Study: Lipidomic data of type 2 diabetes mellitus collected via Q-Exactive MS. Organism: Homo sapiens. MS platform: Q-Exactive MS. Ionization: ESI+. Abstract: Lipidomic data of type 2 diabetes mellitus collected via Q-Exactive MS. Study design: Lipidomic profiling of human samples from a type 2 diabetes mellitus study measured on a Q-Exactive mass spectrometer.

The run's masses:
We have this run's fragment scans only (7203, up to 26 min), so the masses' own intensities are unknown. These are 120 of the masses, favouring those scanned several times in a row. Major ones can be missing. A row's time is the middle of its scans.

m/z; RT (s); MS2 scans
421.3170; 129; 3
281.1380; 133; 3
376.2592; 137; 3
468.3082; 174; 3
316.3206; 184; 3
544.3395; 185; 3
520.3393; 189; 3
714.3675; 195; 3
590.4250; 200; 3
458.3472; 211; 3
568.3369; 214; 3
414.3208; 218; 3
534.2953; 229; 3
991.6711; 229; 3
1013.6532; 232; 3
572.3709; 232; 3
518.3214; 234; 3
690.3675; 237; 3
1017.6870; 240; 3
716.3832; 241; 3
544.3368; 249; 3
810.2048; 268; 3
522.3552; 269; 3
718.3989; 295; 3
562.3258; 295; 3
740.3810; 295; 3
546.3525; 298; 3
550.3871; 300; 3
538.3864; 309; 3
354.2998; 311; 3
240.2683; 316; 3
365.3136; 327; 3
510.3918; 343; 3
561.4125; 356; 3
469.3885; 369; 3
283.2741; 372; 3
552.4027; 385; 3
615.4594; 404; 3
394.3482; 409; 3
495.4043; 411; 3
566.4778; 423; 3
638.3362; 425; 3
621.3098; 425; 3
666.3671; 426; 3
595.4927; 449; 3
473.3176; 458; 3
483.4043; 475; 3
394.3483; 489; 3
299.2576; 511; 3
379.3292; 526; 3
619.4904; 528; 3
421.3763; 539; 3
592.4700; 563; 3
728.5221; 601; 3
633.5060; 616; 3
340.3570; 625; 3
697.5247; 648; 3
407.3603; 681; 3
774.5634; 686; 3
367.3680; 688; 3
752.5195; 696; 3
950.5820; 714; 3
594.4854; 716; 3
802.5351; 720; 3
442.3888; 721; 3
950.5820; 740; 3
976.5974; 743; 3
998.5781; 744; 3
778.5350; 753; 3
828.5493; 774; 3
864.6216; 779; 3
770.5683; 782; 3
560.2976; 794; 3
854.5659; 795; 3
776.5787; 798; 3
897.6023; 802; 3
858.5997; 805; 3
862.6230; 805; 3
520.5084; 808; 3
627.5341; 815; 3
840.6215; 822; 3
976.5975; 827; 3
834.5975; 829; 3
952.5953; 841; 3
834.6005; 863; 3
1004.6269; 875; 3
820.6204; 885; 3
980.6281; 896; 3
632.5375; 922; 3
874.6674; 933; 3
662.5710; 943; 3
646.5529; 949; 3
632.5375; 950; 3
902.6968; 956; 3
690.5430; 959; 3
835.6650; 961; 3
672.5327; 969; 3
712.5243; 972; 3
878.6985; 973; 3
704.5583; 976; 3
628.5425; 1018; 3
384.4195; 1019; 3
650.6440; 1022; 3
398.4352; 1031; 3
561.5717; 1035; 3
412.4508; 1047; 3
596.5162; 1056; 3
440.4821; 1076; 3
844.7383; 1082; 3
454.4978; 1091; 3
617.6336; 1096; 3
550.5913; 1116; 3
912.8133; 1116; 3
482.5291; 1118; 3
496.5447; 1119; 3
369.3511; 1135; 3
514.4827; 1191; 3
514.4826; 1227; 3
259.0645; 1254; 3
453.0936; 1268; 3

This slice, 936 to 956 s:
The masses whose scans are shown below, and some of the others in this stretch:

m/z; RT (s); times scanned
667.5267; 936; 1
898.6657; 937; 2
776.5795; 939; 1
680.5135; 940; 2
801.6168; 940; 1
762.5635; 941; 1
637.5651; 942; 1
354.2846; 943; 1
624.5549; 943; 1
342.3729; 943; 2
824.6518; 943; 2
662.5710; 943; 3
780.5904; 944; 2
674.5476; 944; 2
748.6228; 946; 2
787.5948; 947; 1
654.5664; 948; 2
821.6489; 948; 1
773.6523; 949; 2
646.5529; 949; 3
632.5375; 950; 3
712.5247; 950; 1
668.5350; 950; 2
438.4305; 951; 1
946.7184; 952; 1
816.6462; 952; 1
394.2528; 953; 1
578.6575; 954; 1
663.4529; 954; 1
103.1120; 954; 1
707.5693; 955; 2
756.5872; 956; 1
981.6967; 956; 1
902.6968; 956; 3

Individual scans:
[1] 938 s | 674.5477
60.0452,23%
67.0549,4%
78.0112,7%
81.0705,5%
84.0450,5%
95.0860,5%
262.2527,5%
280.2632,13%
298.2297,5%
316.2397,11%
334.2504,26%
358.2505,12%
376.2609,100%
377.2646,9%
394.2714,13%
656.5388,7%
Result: Formula C38H76NO6P ([M+H]+), rings plus double bonds: 2. No structure assigned.
Peaks: 60.0452: C2H6NO+; 67.0549: C5H7+; 81.0705: C6H9+; 84.0450: C4H6NO+; 95.0860: C7H11+; 262.2527: C18H32N+; 280.2632: C18H34NO+; 334.2504: C17H37NO3P+; 358.2505: C19H37NO3P+; 376.2609: C19H39NO4P+; 394.2714: C19H41NO5P+; 656.5388: C38H75NO5P+ (loss of H2O)

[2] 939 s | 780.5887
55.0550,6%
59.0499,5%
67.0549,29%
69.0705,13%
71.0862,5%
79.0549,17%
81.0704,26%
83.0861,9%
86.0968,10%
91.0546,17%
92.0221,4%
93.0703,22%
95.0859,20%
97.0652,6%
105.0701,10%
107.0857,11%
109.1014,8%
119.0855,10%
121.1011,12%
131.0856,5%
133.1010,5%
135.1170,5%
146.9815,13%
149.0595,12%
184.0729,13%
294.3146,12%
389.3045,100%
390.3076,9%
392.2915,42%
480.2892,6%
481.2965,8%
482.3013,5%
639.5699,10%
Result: Ion formula C45H83NO7P+; adduct and structure open. Class: Glycerophospholipids.
Peaks: 55.0550: C4H7+; 59.0499: C3H7O+; 67.0549: C5H7+; 69.0705: C5H9+; 71.0862: C5H11+; 79.0549: C6H7+; 81.0704: C6H9+; 83.0861: C6H11+; 86.0968: C5H12N+; 91.0546: C7H7+; 93.0703: C7H9+; 95.0859: C7H11+; 97.0652: C6H9O+; 105.0701: C8H9+; 107.0857: C8H11+; 109.1014: C8H13+; 119.0855: C9H11+; 121.1011: C9H13+; 131.0856: C10H11+; 133.1010: C10H13+; 135.1170: C10H15+; 149.0595: C9H9O2+; 184.0729: C5H15NO4P+; 480.2892: C26H43NO5P+

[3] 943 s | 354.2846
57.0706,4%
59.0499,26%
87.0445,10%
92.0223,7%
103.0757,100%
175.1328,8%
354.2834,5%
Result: Likely formula C17H36O6 ([M+NH4]+, ion C17H40NO6+). Class: Organooxygen compounds.
Possible structures for C17H36O6 [M+NH4]+ (probability): CCCCOCCOCCOCOCCOCCOCCCC, p=42%; none of these, p=58%
Peaks: 57.0706: C4H9+; 59.0499: C3H7O+; 87.0445: C4H7O2+; 103.0757: C5H11O2+; 175.1328: C9H19O3+; 354.2834: precursor

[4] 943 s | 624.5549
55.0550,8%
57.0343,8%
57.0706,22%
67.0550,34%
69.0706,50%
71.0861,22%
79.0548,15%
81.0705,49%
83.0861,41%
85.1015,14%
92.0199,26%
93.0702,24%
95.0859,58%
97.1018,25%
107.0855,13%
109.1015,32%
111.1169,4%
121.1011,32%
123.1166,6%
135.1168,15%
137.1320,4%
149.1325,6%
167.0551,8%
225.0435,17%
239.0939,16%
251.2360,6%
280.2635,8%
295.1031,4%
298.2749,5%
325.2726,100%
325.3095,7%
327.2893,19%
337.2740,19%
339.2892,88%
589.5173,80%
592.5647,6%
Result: DG 17:1_18:1, C38H70O5, [M+NH4]+; diacylglycerol by its class-specific fragments.
Peaks: 55.0550: C4H7+; 57.0343: C3H5O+; 57.0706: C4H9+; 67.0550: C5H7+; 69.0706: C5H9+; 71.0861: C5H11+; 79.0548: C6H7+; 81.0705: C6H9+; 83.0861: C6H11+; 85.1015: C6H13+; 93.0702: C7H9+; 95.0859: C7H11+; 97.1018: C7H13+; 107.0855: C8H11+; 109.1015: C8H13+; 111.1169: C8H15+; 121.1011: C9H13+; 123.1166: C9H15+; 135.1168: C10H15+; 137.1320: C10H17+; 149.1325: C11H17+; 280.2635: C18H34NO+; 298.2749: C18H36NO2+; 327.2893: C20H39O3+; 337.2740: C21H37O3+; 339.2892: C21H39O3+

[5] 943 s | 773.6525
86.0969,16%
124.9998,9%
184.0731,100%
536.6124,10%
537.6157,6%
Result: Fragments are those of a sphingomyelin. Mass fits SM 39:1;O2, C44H89N2O6P, as [M+H]+.
Peaks: 86.0969: C5H12N+; 124.9998: C2H6O4P+; 184.0731: C5H15NO4P+; 536.6124: C37H78N+

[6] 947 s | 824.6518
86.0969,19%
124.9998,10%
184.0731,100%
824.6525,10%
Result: [M+H]+ of PC O-40:4, C48H90NO7P (rule-based lipid annotation). Only the total of carbons and double bonds is known.
Peaks: 86.0969: C5H12N+; 124.9998: C2H6O4P+; 184.0731: C5H15NO4P+; 824.6525: precursor

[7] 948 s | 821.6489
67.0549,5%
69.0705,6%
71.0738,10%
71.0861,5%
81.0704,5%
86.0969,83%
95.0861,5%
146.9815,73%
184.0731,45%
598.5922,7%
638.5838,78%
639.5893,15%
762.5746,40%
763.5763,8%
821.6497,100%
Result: Likely formula C46H91N2O6P ([M+Na]+, ion C46H91N2NaO6P+). Class: Sphingolipids.
Peaks: 67.0549: C5H7+; 69.0705: C5H9+; 71.0861: C5H11+; 81.0704: C6H9+; 86.0969: C5H12N+; 95.0861: C7H11+; 146.9815: C2H5NaO4P+; 821.6497: precursor

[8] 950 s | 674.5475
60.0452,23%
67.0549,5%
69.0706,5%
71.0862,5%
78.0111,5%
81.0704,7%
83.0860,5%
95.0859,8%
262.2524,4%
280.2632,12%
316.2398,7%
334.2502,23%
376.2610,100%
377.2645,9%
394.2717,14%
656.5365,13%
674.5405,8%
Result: Formula only (level 4): C38H76NO6P, [M+H]+.
Peaks: 60.0452: C2H6NO+; 67.0549: C5H7+; 69.0706: C5H9+; 71.0862: C5H11+; 81.0704: C6H9+; 83.0860: C6H11+; 95.0859: C7H11+; 280.2632: C18H34NO+; 334.2502: C21H34O3+•; 376.2610: C19H39NO4P+; 394.2717: C19H41NO5P+

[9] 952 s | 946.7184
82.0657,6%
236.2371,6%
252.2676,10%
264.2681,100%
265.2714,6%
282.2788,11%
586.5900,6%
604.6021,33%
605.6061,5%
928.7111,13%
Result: Ion formula C52H100NO13+; adduct and structure open.

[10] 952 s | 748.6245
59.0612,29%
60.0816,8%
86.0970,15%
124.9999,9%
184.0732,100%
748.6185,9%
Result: Lipid PC O-34:0 (C42H86NO7P, [M+H]+); chains and positions are not fixed.
Peaks: 60.0816: C3H10N+; 86.0970: C5H12N+; 124.9999: C2H6O4P+; 184.0732: C5H15NO4P+; 748.6185: precursor

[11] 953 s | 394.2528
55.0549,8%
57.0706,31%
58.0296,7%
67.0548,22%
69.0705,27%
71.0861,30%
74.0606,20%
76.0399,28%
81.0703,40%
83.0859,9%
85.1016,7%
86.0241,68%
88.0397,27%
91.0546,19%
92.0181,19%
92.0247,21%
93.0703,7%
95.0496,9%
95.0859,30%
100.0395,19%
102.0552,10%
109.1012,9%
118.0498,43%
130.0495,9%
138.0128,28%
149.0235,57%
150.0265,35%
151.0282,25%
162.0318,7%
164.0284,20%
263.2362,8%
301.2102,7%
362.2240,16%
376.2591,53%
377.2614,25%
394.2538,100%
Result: Small ions: 118.0498 C4H8NO3+, 109.1012 C8H13+, 102.0552 C4H8NO2+, 100.0395 C4H6NO2+, 95.0859 C7H11+, 95.0496 C6H7O+, 93.0703 C7H9+, 92.0247 C4H2N3+, 91.0546 C7H7+, 88.0397 C3H6NO2+, 86.0241 C3H4NO2+, 85.1016 C6H13+, 83.0859 C6H11+, 81.0703 C6H9+, 76.0399 C2H6NO2+, 74.0606 C3H8NO+, 71.0861 C5H11+, 69.0705 C5H9+, 67.0548 C5H7+, 55.0549 C4H7+. Often a marker: 91.0546 (benzyl or tropylium); isomers are possible.

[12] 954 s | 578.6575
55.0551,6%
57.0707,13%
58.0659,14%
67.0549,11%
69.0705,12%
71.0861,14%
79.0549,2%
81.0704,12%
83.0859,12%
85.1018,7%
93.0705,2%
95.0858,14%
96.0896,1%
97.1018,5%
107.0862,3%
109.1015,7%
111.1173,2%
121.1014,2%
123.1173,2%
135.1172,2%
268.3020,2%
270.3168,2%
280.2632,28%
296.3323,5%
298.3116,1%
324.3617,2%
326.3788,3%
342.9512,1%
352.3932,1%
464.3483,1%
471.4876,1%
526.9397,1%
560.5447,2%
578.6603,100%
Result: Small ions: 135.1172 C10H15+, 123.1173 C9H15+, 121.1014 C9H13+, 111.1173 C8H15+, 109.1015 C8H13+, 107.0862 C8H11+, 97.1018 C7H13+, 95.0858 C7H11+, 93.0705 C7H9+, 85.1018 C6H13+, 83.0859 C6H11+, 81.0704 C6H9+, 79.0549 C6H7+, 71.0861 C5H11+, 69.0705 C5H9+, 67.0549 C5H7+.

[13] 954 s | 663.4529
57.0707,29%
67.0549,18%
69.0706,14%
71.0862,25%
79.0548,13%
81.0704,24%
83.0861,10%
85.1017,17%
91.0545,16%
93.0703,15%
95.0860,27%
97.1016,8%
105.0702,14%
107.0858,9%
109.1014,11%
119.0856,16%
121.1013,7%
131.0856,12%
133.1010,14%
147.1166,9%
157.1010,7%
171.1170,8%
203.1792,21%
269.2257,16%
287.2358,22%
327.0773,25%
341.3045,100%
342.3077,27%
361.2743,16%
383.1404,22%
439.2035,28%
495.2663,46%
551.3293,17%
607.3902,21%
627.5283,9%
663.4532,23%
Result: Ion formula probably C42H64O4P+.
Possible structures for C42H63O4P [M+H]+ (probability): Tris(2,4-di-tert-butylphenyl)phosphate, CC(C)(C)c1ccc(OP(=O)(Oc2ccc(C(C)(C)C)cc2C(C)(C)C)Oc2ccc(C(C)(C)C)cc2C(C)(C)C)c(C(C)(C)C)c1, p=21%; none of these, p=79%
Peaks: 57.0707: C4H9+; 67.0549: C5H7+; 69.0706: C5H9+; 71.0862: C5H11+; 79.0548: C6H7+; 81.0704: C6H9+; 83.0861: C6H11+; 85.1017: C6H13+; 91.0545: C7H7+; 93.0703: C7H9+; 95.0860: C7H11+; 97.1016: C7H13+; 105.0702: C8H9+; 107.0858: C8H11+; 109.1014: C8H13+; 119.0856: C9H11+; 121.1013: C9H13+; 131.0856: C10H11+; 133.1010: C10H13+; 147.1166: C11H15+; 157.1010: C12H13+; 171.1170: C13H15+; 203.1792: C15H23+; 383.1404: C22H24O4P+; 439.2035: C26H32O4P+; 495.2663: C30H40O4P+; 551.3293: C34H48O4P+; 663.4532: precursor

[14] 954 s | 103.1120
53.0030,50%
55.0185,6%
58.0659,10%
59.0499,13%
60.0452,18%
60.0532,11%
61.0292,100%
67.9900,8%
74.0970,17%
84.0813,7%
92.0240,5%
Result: Small ions: 74.0970 C4H12N+.

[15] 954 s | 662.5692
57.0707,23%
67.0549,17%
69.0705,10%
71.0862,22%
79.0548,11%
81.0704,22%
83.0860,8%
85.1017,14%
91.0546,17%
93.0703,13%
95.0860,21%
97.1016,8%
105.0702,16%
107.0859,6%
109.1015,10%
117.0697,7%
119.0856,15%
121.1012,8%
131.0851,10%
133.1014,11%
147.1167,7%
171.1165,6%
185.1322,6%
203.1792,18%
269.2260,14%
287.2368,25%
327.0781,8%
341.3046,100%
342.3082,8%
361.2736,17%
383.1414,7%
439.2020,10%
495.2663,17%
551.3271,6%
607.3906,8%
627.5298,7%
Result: Ion formula C41H76NO5+; adduct and structure open.
Peaks: 57.0707: C4H9+; 67.0549: C5H7+; 69.0705: C5H9+; 71.0862: C5H11+; 79.0548: C6H7+; 81.0704: C6H9+; 83.0860: C6H11+; 85.1017: C6H13+; 91.0546: C7H7+; 93.0703: C7H9+; 95.0860: C7H11+; 97.1016: C7H13+; 105.0702: C8H9+; 107.0859: C8H11+; 109.1015: C8H13+; 117.0697: C9H9+; 119.0856: C9H11+; 121.1012: C9H13+; 131.0851: C10H11+; 133.1014: C10H13+; 147.1167: C11H15+; 171.1165: C13H15+; 185.1322: C14H17+; 203.1792: C15H23+; 287.2368: C20H31O+; 361.2736: C23H37O3+

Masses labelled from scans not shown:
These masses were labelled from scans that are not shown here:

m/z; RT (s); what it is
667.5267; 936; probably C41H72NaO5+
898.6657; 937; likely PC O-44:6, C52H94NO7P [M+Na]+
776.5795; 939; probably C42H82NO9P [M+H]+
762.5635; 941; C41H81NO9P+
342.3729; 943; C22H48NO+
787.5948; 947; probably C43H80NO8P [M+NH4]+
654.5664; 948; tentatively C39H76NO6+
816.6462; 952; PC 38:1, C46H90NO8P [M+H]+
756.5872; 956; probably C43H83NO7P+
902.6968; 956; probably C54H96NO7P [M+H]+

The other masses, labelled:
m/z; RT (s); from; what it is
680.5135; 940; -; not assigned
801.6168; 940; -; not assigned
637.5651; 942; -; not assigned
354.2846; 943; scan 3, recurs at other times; probably C17H36O6 [M+NH4]+ (perhaps background, or a peak's tail)
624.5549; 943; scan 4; DG 17:1_18:1, C38H70O5 [M+NH4]+
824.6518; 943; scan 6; PC O-40:4, C48H90NO7P [M+H]+
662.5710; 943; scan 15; C41H76NO5+
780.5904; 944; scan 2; C45H83NO7P+
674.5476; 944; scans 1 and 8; probably C38H76NO6P [M+H]+
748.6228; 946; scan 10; PC O-34:0, C42H86NO7P [M+H]+
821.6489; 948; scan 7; probably C46H91N2O6P [M+Na]+
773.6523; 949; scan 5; SM 39:1;O2, C44H89N2O6P [M+H]+
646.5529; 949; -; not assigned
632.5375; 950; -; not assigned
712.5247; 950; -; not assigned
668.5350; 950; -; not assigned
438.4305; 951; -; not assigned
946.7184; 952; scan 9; probably C52H100NO13+
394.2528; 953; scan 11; not assigned
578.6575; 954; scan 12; not assigned
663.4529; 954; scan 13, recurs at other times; tentatively C42H64O4P+ (perhaps background, or a peak's tail)
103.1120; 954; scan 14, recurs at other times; not assigned (perhaps background, or a peak's tail)
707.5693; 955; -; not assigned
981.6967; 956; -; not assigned